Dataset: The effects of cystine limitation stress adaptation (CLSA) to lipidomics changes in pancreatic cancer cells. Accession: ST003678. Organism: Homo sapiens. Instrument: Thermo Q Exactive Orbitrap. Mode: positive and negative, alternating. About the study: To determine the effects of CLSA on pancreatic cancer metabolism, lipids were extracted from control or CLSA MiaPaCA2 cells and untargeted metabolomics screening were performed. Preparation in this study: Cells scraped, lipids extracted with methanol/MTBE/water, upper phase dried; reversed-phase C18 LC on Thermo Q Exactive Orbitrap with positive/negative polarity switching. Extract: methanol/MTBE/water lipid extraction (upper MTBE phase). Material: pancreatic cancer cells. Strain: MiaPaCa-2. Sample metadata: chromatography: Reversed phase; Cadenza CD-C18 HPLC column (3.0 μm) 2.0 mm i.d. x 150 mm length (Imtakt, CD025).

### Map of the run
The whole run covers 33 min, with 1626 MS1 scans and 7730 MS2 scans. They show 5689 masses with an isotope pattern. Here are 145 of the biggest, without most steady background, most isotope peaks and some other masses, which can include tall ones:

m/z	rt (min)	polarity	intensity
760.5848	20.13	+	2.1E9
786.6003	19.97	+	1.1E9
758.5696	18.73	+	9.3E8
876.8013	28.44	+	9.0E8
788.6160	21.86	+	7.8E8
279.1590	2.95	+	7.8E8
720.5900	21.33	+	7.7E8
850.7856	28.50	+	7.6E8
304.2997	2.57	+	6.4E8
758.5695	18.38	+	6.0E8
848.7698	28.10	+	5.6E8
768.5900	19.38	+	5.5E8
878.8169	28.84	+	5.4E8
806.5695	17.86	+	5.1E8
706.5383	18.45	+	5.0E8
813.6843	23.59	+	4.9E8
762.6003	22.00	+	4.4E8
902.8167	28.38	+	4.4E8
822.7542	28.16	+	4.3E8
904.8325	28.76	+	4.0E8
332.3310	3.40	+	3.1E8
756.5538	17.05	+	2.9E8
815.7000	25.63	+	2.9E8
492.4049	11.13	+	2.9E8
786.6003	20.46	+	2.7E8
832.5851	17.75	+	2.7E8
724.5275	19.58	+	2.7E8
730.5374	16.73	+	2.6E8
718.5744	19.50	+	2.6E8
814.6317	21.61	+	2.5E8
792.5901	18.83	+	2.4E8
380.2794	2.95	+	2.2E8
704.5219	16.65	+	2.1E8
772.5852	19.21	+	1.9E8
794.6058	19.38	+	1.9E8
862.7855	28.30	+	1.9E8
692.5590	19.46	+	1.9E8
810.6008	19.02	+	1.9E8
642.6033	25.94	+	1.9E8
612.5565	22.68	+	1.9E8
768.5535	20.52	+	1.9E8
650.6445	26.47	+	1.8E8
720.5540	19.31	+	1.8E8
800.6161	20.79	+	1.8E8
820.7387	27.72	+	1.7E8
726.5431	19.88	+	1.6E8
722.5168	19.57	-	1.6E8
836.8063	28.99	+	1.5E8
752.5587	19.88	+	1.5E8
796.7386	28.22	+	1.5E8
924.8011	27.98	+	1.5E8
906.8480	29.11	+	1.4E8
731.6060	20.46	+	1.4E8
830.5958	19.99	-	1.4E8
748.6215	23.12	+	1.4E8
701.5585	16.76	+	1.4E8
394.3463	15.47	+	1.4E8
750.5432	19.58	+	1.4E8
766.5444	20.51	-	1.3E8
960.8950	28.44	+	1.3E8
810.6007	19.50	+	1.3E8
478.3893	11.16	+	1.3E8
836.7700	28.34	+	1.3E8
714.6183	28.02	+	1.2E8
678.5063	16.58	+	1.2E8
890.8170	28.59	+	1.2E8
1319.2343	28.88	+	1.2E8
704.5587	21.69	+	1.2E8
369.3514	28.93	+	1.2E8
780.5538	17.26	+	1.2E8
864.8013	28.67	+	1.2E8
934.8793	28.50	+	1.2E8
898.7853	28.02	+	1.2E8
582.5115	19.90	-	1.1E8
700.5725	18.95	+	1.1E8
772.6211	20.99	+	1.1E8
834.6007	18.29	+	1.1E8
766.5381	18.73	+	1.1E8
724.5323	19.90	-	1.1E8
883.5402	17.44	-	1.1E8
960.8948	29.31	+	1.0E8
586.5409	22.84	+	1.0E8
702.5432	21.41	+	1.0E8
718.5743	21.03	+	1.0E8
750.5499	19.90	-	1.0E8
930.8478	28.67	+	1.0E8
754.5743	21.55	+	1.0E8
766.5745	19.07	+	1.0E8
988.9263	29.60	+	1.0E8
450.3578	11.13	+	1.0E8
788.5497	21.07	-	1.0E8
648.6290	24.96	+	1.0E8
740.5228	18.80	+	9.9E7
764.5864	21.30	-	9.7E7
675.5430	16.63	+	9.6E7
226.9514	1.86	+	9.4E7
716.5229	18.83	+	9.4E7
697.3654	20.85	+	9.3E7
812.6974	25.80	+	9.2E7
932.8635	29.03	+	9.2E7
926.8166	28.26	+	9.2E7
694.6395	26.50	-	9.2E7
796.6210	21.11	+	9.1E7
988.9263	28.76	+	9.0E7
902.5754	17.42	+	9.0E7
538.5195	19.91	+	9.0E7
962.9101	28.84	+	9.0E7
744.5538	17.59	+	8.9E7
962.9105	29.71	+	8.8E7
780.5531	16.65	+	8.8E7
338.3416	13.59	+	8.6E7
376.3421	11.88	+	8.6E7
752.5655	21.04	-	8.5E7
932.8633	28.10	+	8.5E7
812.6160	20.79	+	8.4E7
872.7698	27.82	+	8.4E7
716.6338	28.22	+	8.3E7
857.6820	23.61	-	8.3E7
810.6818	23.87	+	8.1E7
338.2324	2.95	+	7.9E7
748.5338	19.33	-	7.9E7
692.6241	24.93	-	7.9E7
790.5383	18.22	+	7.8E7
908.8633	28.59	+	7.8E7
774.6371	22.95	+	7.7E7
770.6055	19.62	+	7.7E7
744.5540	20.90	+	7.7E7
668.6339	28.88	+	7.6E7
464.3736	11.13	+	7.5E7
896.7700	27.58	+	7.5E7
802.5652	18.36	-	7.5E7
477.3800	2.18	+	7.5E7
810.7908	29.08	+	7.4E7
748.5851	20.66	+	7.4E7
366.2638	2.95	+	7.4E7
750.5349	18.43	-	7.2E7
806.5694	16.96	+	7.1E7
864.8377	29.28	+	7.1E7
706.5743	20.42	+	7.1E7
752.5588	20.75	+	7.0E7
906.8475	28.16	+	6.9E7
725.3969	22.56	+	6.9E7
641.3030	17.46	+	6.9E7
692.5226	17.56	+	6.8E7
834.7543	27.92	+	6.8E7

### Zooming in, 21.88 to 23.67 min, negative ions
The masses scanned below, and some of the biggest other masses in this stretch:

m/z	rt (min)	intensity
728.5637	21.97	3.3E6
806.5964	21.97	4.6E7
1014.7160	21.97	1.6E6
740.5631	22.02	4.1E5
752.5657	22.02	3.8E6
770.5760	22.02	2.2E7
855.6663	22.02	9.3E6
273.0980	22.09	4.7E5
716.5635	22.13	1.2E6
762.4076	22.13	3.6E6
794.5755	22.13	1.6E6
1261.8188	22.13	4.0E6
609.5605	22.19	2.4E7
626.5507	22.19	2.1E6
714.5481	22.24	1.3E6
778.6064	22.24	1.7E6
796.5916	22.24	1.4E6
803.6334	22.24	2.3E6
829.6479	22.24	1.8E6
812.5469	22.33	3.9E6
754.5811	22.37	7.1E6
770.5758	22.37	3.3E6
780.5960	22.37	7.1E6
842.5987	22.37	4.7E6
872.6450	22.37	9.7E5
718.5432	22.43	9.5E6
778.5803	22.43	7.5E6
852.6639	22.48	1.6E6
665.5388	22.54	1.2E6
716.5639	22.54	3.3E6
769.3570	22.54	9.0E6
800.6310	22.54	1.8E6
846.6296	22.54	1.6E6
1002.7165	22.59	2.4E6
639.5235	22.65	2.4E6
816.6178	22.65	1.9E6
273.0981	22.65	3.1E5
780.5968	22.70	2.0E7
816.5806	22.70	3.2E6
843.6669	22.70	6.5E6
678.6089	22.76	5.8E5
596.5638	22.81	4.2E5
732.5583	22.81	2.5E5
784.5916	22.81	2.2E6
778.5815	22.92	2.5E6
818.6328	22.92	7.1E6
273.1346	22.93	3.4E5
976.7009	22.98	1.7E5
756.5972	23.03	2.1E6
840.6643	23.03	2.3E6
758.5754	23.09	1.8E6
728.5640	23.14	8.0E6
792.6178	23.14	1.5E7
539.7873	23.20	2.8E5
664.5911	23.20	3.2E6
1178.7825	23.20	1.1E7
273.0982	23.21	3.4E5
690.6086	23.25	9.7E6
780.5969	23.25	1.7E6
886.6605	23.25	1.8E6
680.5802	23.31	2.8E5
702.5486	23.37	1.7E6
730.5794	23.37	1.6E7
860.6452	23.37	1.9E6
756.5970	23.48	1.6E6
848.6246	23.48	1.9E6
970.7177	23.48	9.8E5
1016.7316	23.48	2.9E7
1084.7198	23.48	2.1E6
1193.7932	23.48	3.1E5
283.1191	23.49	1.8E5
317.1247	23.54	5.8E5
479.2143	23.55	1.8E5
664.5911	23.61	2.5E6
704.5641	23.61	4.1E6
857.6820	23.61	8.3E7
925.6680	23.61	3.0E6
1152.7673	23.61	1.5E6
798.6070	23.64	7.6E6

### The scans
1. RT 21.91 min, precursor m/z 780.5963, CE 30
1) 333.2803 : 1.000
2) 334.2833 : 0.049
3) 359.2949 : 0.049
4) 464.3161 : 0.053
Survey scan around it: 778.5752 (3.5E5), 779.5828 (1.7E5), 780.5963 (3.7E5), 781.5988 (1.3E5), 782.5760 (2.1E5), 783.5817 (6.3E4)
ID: Ion C45H83NO7P-, likely [M-H]- of C45H84NO7P; structure open. (p = 0.96). Likely class: Glycerophospholipids.
Assigned peaks:
  m/z 333.2803 C22H37O2-
  m/z 359.2949 C24H39O2-
  m/z 464.3161 C23H47NO6P-

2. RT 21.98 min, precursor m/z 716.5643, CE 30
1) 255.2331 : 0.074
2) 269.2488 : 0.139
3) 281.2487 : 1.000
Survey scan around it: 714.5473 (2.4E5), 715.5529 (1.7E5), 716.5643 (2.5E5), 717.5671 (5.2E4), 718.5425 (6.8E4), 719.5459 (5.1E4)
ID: Ion C40H79NO7P-, likely [M-H]- of C40H80NO7P; structure open. (p = 0.94). Likely class: Glycerophospholipids.
Assigned peaks:
  m/z 255.2331 C16H31O2-
  m/z 269.2488 C17H33O2-
  m/z 281.2487 C18H33O2-

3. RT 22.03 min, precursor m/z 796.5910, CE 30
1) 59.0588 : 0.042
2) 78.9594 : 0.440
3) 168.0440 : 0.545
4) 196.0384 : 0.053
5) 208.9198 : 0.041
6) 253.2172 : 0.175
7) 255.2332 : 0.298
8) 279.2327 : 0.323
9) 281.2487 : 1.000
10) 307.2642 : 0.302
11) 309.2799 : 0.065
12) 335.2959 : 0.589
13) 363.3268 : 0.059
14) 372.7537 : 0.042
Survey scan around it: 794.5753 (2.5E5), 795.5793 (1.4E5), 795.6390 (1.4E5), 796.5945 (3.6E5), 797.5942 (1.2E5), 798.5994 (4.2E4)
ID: Ion C45H83NO8P-, likely [M-H]- of C45H84NO8P; structure open. (p = 0.95). Likely class: Glycerophospholipids.
Assigned peaks:
  m/z 78.9594 O3P-
  m/z 168.0440 C4H11NO4P-
  m/z 196.0384 C5H11NO5P-
  m/z 253.2172 C16H29O2-
  m/z 255.2332 C16H31O2-
  m/z 279.2327 C18H31O2-
  m/z 281.2487 C18H33O2-
  m/z 307.2642 C20H35O2-
  m/z 309.2799 C20H37O2-
  m/z 335.2959 C22H39O2-
  m/z 363.3268 C24H43O2-

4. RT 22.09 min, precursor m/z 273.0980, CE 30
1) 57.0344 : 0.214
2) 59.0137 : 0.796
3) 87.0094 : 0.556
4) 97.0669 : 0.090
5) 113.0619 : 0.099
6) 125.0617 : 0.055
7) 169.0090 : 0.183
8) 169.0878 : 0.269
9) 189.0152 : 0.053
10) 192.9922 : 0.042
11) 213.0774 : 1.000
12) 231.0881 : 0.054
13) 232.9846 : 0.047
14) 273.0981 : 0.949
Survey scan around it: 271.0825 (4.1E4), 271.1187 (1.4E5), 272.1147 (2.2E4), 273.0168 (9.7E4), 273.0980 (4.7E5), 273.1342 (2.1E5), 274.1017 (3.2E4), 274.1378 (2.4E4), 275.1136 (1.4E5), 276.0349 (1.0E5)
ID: Ion formula C12H17O7-; adduct and structure open. (p = 0.99).
Assigned peaks:
  m/z 57.0344 C3H5O-
  m/z 59.0137 C2H3O2-
  m/z 87.0094 C3H3O3- loss of C9H14O4
  m/z 97.0669 C6H9O- loss of C6H8O6
  m/z 113.0619 C6H9O2- loss of C6H8O5
  m/z 125.0617 C7H9O2- loss of C5H8O5
  m/z 169.0878 C9H13O3- loss of C3H4O4
  m/z 213.0774 C10H13O5- loss of C2H4O2
  m/z 231.0881 C10H15O6- loss of C2H2O
  m/z 273.0981 precursor

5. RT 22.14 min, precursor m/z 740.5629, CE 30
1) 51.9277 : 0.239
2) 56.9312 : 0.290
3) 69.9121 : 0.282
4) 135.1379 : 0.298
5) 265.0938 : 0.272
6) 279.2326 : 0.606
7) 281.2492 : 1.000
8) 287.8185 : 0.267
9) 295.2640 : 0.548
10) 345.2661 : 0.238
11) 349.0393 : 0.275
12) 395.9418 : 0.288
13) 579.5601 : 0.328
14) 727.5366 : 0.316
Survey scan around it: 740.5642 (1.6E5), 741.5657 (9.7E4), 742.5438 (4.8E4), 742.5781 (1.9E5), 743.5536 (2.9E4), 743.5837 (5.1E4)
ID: Ion formula C42H79NO7P-; adduct and structure open. This scan alone may not settle the call.

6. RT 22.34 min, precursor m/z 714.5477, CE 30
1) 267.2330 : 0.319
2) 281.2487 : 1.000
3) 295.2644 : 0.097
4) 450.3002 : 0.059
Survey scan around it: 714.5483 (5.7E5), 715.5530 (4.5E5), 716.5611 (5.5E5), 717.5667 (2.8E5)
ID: Ion C40H77NO7P-, likely [M-H]- of C40H78NO7P; structure open. (p = 0.99). Likely class: Glycerophospholipids.
Assigned peaks:
  m/z 267.2330 C17H31O2-
  m/z 281.2487 C18H33O2-
  m/z 295.2644 C19H35O2-
  m/z 450.3002 C22H45NO6P-

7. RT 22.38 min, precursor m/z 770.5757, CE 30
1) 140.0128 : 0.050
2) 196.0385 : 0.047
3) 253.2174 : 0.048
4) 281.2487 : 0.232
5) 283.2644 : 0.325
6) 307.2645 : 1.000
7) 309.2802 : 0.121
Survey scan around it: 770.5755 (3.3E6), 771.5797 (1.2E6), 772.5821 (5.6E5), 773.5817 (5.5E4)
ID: Ion C43H81NO8P-, likely [M-H]- of C43H82NO8P; structure open. (p = 1.00). Likely class: Glycerophospholipids.
Assigned peaks:
  m/z 140.0128 C2H7NO4P-
  m/z 196.0385 C5H11NO5P-
  m/z 253.2174 C16H29O2-
  m/z 281.2487 C18H33O2-
  m/z 283.2644 C18H35O2-
  m/z 307.2645 C20H35O2-
  m/z 309.2802 C20H37O2-

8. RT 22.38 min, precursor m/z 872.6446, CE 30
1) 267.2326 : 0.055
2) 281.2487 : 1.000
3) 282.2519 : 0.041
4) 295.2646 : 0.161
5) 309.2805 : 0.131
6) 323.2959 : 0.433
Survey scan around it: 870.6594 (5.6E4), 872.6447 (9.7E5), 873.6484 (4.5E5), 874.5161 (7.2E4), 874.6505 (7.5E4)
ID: Tentative composition C48H91NO10P-.
Assigned peaks:
  m/z 267.2326 C17H31O2-
  m/z 281.2487 C18H33O2-
  m/z 295.2646 C19H35O2-
  m/z 309.2805 C20H37O2-
  m/z 323.2959 C21H39O2-

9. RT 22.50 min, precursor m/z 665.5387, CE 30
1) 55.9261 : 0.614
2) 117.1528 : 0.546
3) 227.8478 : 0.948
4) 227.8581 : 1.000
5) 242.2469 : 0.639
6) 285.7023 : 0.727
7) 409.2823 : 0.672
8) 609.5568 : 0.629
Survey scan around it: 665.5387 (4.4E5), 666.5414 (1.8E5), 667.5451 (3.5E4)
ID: Reads as inorganic or metal-containing ion. (p = 0.65)

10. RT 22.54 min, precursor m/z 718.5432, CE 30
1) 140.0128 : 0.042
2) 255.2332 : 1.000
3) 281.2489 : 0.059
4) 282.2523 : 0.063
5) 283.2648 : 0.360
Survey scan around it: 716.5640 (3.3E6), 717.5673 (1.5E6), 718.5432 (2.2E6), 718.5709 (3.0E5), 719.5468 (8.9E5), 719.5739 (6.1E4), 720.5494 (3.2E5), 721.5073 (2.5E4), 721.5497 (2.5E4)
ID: phosphatidylethanolamine; PE 16:0_18:0; C39H78NO8P; [M-H]-.
Assigned peaks:
  m/z 140.0128 C2H7NO4P-
  m/z 255.2332 C16H31O2-
  m/z 281.2489 C18H33O2-
  m/z 283.2648 C18H35O2-

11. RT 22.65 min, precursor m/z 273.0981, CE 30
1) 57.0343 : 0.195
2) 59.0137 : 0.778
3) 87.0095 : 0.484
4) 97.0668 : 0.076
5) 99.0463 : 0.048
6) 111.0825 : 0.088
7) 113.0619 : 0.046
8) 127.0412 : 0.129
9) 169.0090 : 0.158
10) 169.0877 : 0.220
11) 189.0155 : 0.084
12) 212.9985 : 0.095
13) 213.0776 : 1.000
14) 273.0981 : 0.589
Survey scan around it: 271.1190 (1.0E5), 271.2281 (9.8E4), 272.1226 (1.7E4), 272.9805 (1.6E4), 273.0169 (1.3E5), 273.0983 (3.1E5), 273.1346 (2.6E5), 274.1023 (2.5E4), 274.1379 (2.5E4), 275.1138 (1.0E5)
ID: Ion formula C12H17O7-; adduct and structure open. (p = 0.99).
Assigned peaks:
  m/z 57.0343 C3H5O-
  m/z 59.0137 C2H3O2-
  m/z 87.0095 C3H3O3- loss of C9H14O4
  m/z 97.0668 C6H9O- loss of C6H8O6
  m/z 111.0825 C7H11O- loss of C5H6O6
  m/z 169.0877 C9H13O3- loss of C3H4O4
  m/z 213.0776 C10H13O5- loss of C2H4O2
  m/z 273.0981 precursor

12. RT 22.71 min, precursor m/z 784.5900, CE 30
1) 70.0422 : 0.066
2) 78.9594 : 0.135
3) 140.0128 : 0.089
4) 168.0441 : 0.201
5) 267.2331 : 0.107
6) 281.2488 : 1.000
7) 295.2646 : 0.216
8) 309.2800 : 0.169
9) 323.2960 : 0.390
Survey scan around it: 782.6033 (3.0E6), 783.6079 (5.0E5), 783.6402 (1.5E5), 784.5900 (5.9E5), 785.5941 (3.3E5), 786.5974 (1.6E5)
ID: Fragments are those of a phosphatidylethanolamine. Mass fits PE 39:2, C44H84NO8P, as [M-H]-. Sum composition; the individual chains are not resolved.
Assigned peaks:
  m/z 78.9594 O3P-
  m/z 140.0128 C2H7NO4P-
  m/z 168.0441 C4H11NO4P-
  m/z 267.2331 C17H31O2-
  m/z 281.2488 C18H33O2-
  m/z 295.2646 C19H35O2-
  m/z 309.2800 C20H37O2-
  m/z 323.2960 C21H39O2-

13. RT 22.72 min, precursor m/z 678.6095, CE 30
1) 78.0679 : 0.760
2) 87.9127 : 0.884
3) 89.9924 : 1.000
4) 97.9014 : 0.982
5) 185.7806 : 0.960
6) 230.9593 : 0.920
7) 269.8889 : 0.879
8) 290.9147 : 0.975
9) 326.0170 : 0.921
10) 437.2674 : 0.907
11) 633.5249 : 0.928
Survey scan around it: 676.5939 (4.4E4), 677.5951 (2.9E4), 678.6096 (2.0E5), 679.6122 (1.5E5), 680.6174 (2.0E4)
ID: Reads as inorganic or metal-containing ion. (p = 0.65)

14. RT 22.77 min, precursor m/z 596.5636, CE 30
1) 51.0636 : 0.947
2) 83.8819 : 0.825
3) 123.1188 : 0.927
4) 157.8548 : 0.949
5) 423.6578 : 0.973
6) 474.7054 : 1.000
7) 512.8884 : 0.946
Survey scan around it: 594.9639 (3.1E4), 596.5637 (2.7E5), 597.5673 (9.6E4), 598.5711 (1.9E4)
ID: Reads as inorganic or metal-containing ion. (p = 0.65)

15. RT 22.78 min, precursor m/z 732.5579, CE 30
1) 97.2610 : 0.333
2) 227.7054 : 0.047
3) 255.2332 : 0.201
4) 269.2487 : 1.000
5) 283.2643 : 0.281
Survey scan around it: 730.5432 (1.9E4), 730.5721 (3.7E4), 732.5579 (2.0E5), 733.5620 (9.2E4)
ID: Ion C40H79NO8P-, likely [M-H]- of C40H80NO8P; structure open. (p = 0.99). Likely class: Glycerophospholipids.
Assigned peaks:
  m/z 255.2332 C16H31O2-
  m/z 269.2487 C17H33O2-
  m/z 283.2643 C18H35O2-

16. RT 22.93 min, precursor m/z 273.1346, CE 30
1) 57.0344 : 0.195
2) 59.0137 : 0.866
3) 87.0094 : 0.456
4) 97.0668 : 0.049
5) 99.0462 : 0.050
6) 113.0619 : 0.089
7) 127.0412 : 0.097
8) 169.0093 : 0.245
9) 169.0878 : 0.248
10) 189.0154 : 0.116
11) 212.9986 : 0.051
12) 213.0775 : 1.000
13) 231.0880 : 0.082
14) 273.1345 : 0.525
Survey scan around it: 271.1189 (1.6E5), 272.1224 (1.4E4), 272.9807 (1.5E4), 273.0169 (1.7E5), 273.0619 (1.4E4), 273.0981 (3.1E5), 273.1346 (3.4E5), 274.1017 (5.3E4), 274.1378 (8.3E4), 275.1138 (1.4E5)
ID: Ion formula C13H21O6-; adduct and structure open. (p = 1.00).
Assigned peaks:
  m/z 57.0344 C3H5O-
  m/z 59.0137 C2H3O2-
  m/z 87.0094 C3H3O3- loss of C10H18O3
  m/z 97.0668 C6H9O- loss of C7H12O5
  m/z 99.0462 C5H7O2- loss of C8H14O4
  m/z 169.0878 C9H13O3- loss of C4H8O3
  m/z 213.0775 C10H13O5- loss of C3H8O
  m/z 231.0880 C10H15O6- loss of C3H6
  m/z 273.1345 precursor

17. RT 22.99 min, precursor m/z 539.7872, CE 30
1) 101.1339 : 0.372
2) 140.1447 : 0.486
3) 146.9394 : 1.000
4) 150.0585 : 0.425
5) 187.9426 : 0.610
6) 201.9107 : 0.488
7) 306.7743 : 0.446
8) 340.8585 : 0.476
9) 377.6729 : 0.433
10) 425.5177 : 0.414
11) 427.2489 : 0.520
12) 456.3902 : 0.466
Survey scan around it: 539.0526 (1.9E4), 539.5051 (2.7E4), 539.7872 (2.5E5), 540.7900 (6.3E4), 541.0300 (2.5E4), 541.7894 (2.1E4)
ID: Reads as inorganic or metal-containing ion. (p = 0.65)

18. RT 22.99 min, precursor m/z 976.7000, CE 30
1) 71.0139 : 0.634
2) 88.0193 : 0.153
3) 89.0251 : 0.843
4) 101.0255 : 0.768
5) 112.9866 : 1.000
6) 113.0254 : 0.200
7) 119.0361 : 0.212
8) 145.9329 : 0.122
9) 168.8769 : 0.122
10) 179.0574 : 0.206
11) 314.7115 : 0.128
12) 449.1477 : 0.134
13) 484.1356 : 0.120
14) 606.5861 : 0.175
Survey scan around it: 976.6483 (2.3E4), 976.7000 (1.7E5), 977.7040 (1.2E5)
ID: Tentative composition C56H99NO10P-. (p = 0.65).
Assigned peaks:
  m/z 71.0139 C3H3O2-
  m/z 89.0251 C3H5O3-
  m/z 101.0255 C4H5O3-
  m/z 113.0254 C5H5O3-
  m/z 606.5861 C39H76NO3-

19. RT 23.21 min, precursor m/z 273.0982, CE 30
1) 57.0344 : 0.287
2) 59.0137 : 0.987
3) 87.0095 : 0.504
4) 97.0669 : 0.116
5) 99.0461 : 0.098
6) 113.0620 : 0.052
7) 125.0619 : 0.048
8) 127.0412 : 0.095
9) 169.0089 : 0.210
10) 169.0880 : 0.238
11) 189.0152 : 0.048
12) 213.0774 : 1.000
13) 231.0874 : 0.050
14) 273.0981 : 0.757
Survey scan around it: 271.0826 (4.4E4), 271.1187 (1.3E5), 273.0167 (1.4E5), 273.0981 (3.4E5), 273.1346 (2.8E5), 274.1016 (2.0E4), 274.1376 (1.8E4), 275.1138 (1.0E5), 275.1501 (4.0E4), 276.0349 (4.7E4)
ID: Ion formula C12H17O7-; adduct and structure open. (p = 0.99).
Assigned peaks:
  m/z 57.0344 C3H5O-
  m/z 59.0137 C2H3O2-
  m/z 87.0095 C3H3O3- loss of C9H14O4
  m/z 97.0669 C6H9O- loss of C6H8O6
  m/z 99.0461 C5H7O2- loss of C7H10O5
  m/z 169.0880 C9H13O3- loss of C3H4O4
  m/z 213.0774 C10H13O5- loss of C2H4O2
  m/z 231.0874 C10H15O6- loss of C2H2O
  m/z 273.0981 precursor

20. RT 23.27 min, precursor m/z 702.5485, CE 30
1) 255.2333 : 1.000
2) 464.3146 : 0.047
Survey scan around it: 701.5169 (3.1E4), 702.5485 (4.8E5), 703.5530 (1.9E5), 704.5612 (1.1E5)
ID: Ion C39H77NO7P-, likely [M-H]- of C39H78NO7P; structure open. (p = 0.98). Likely class: Glycerophospholipids.
Assigned peaks:
  m/z 255.2333 C16H31O2-
  m/z 464.3146 C23H47NO6P-

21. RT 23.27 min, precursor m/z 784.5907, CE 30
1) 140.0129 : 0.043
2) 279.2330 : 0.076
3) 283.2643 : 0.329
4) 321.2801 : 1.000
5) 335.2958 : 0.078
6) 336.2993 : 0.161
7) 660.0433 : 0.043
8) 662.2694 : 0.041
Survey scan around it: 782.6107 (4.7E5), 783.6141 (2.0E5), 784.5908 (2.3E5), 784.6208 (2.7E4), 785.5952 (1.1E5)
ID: Level 3: PE 18:0_21:2 | C44H84NO8P | [M-H]-.
Assigned peaks:
  m/z 140.0129 C2H7NO4P-
  m/z 279.2330 C18H31O2-
  m/z 283.2643 C18H35O2-
  m/z 321.2801 C21H37O2-
  m/z 335.2958 C22H39O2-

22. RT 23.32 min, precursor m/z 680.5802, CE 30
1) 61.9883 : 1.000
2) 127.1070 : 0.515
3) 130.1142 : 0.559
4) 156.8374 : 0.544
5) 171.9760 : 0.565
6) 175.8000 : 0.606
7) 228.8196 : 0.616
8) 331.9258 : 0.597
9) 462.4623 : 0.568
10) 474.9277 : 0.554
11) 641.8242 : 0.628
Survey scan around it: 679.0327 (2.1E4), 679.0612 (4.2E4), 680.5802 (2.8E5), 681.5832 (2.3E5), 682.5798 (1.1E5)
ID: Reads as inorganic or metal-containing ion. (p = 0.65)

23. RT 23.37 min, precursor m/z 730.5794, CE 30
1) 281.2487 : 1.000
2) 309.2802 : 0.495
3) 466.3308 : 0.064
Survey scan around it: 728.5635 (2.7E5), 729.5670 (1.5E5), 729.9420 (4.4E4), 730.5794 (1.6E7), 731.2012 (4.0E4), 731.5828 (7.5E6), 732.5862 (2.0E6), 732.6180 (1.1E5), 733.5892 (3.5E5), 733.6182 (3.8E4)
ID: Ion C41H81NO7P-, likely [M-H]- of C41H82NO7P; structure open. (p = 0.98). Likely class: Glycerophospholipids.
Assigned peaks:
  m/z 281.2487 C18H33O2-
  m/z 309.2802 C20H37O2-
  m/z 466.3308 C23H49NO6P-

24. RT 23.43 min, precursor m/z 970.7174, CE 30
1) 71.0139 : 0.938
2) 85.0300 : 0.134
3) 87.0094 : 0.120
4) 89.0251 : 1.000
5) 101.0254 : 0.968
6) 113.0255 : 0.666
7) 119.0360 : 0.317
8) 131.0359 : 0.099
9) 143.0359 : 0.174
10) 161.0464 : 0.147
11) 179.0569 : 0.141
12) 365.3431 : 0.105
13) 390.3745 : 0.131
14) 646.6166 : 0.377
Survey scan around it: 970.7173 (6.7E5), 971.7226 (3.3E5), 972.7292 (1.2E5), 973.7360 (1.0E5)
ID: Ion C54H100NO13-, likely [M-H]- of C54H101NO13; structure open. (p = 0.93). Likely class: Sphingolipids.
Assigned peaks:
  m/z 71.0139 C3H3O2-
  m/z 85.0300 C4H5O2-
  m/z 87.0094 C3H3O3-
  m/z 89.0251 C3H5O3-
  m/z 101.0254 C4H5O3-
  m/z 113.0255 C5H5O3-
  m/z 119.0360 C4H7O4-
  m/z 131.0359 C5H7O4-
  m/z 143.0359 C6H7O4-
  m/z 161.0464 C6H9O5-
  m/z 179.0569 C6H11O6-
  m/z 365.3431 C24H45O2-
  m/z 390.3745 C26H48NO-
  m/z 646.6166 C42H80NO3-

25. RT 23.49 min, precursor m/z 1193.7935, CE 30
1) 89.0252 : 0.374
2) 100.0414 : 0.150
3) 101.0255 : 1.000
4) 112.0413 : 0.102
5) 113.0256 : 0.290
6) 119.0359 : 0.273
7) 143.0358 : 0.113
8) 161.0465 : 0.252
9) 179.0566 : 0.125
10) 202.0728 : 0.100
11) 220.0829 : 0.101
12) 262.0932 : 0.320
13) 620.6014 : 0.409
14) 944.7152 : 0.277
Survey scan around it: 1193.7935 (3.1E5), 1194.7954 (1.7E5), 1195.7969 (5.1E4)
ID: Small ions: 89.0252 C3H5O3-.

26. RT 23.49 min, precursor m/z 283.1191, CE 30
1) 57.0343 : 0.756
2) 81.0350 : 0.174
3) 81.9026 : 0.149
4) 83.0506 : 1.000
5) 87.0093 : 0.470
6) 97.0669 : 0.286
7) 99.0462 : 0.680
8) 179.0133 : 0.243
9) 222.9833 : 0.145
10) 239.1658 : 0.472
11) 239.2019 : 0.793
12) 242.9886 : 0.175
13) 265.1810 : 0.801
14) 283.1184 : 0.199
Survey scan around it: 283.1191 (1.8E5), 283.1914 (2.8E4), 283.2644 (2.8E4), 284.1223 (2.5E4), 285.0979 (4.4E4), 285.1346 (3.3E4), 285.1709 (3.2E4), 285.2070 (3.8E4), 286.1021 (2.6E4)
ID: Tentative composition C14H19O6-. The call may need more than this one scan.

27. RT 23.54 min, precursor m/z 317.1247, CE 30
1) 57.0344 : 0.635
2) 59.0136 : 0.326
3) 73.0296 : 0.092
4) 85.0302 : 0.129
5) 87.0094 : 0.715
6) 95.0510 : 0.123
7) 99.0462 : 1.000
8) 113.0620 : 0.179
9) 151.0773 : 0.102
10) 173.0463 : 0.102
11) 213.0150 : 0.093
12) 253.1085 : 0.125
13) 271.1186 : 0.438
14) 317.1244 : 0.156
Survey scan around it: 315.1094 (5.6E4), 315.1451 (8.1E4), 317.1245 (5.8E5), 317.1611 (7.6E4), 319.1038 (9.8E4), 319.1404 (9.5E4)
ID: Ion formula C14H21O8-; adduct and structure open. (p = 1.00).
Assigned peaks:
  m/z 57.0344 C3H5O-
  m/z 59.0136 C2H3O2-
  m/z 73.0296 C3H5O2-
  m/z 85.0302 C4H5O2-
  m/z 87.0094 C3H3O3-
  m/z 95.0510 C6H7O-
  m/z 99.0462 C5H7O2-
  m/z 151.0773 C9H11O2- loss of C5H10O6
  m/z 173.0463 C7H9O5- loss of C7H12O3
  m/z 253.1085 C13H17O5- loss of CH2O2 + H2O
  m/z 271.1186 C13H19O6- loss of CH2O2
  m/z 317.1244 precursor

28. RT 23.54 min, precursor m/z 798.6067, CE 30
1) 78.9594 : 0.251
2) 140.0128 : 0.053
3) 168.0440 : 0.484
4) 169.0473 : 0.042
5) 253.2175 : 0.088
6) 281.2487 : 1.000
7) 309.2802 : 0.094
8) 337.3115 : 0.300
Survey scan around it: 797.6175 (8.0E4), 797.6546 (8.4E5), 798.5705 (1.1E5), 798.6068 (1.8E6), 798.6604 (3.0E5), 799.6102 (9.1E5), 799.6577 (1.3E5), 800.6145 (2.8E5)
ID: Ion C45H85NO8P-, likely [M-H]- of C45H86NO8P; structure open. (p = 0.96). Likely class: Glycerophospholipids.
Assigned peaks:
  m/z 78.9594 O3P-
  m/z 140.0128 C2H7NO4P-
  m/z 168.0440 C4H11NO4P-
  m/z 253.2175 C16H29O2-
  m/z 281.2487 C18H33O2-
  m/z 309.2802 C20H37O2-
  m/z 337.3115 C22H41O2-

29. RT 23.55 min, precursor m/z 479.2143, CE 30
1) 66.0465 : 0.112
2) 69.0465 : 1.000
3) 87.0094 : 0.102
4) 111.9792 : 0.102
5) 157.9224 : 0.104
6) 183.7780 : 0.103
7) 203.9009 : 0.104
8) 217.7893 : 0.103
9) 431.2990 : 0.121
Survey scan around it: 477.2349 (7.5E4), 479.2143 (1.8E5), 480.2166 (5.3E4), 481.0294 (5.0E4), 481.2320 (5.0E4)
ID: Ranked ion formulas (unconfirmed): C22H31N4O8- 0.09. Small ions: 87.0094 C3H3O3-, 69.0465 C3H5N2-.

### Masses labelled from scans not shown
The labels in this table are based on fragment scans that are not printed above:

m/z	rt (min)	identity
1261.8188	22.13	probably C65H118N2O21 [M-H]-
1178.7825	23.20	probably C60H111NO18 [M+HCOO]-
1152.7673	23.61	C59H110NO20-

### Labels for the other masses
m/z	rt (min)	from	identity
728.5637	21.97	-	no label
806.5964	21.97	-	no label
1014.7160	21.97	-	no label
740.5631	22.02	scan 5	probably C42H79NO7P-
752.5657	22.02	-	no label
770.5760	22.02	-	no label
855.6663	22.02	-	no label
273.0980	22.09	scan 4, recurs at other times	C12H17O7- (perhaps background, or a peak's tail)
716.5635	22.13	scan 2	probably C40H80NO7P [M-H]-
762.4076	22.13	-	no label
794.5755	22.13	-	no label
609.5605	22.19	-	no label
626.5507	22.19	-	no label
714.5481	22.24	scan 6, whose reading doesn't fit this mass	no label
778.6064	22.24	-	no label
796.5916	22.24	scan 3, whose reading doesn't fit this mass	no label
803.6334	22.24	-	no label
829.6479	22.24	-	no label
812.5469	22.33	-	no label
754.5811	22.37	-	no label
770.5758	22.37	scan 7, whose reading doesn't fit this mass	no label
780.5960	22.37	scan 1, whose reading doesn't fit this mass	no label
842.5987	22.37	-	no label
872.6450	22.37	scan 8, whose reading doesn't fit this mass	no label
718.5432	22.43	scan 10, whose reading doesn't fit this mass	no label
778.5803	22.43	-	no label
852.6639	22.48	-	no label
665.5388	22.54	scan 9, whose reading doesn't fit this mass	no label
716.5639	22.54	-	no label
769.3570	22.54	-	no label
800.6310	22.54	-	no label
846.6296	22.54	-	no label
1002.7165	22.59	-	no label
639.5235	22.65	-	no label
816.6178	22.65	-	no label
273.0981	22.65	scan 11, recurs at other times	C12H17O7- (perhaps background, or a peak's tail)
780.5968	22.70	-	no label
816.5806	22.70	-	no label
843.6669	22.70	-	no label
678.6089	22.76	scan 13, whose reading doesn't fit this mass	no label
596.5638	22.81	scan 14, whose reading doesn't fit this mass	no label
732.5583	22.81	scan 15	probably C40H80NO8P [M-H]-
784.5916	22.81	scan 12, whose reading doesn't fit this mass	no label
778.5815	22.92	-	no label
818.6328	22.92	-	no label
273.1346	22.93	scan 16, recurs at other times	C13H21O6- (perhaps background, or a peak's tail)
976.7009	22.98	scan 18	tentatively C56H99NO10P-
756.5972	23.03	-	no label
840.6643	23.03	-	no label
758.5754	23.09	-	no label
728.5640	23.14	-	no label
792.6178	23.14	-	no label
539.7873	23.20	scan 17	probably an inorganic or metal-containing ion
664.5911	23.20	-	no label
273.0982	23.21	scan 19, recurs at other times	C12H17O7- (perhaps background, or a peak's tail)
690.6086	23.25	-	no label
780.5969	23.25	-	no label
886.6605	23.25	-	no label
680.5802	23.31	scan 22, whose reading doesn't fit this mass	no label
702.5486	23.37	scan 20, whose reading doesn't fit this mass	no label
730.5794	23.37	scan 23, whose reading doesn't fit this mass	no label
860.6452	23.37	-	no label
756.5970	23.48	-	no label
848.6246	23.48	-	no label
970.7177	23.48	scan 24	probably C54H101NO13 [M-H]-
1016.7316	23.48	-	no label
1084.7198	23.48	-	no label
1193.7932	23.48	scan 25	no label
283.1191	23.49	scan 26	tentatively C14H19O6-
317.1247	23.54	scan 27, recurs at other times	C14H21O8- (perhaps background, or a peak's tail)
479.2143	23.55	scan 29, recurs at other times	no label (perhaps background, or a peak's tail)
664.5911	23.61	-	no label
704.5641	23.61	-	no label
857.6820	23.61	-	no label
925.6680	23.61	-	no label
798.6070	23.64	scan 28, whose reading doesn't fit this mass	no label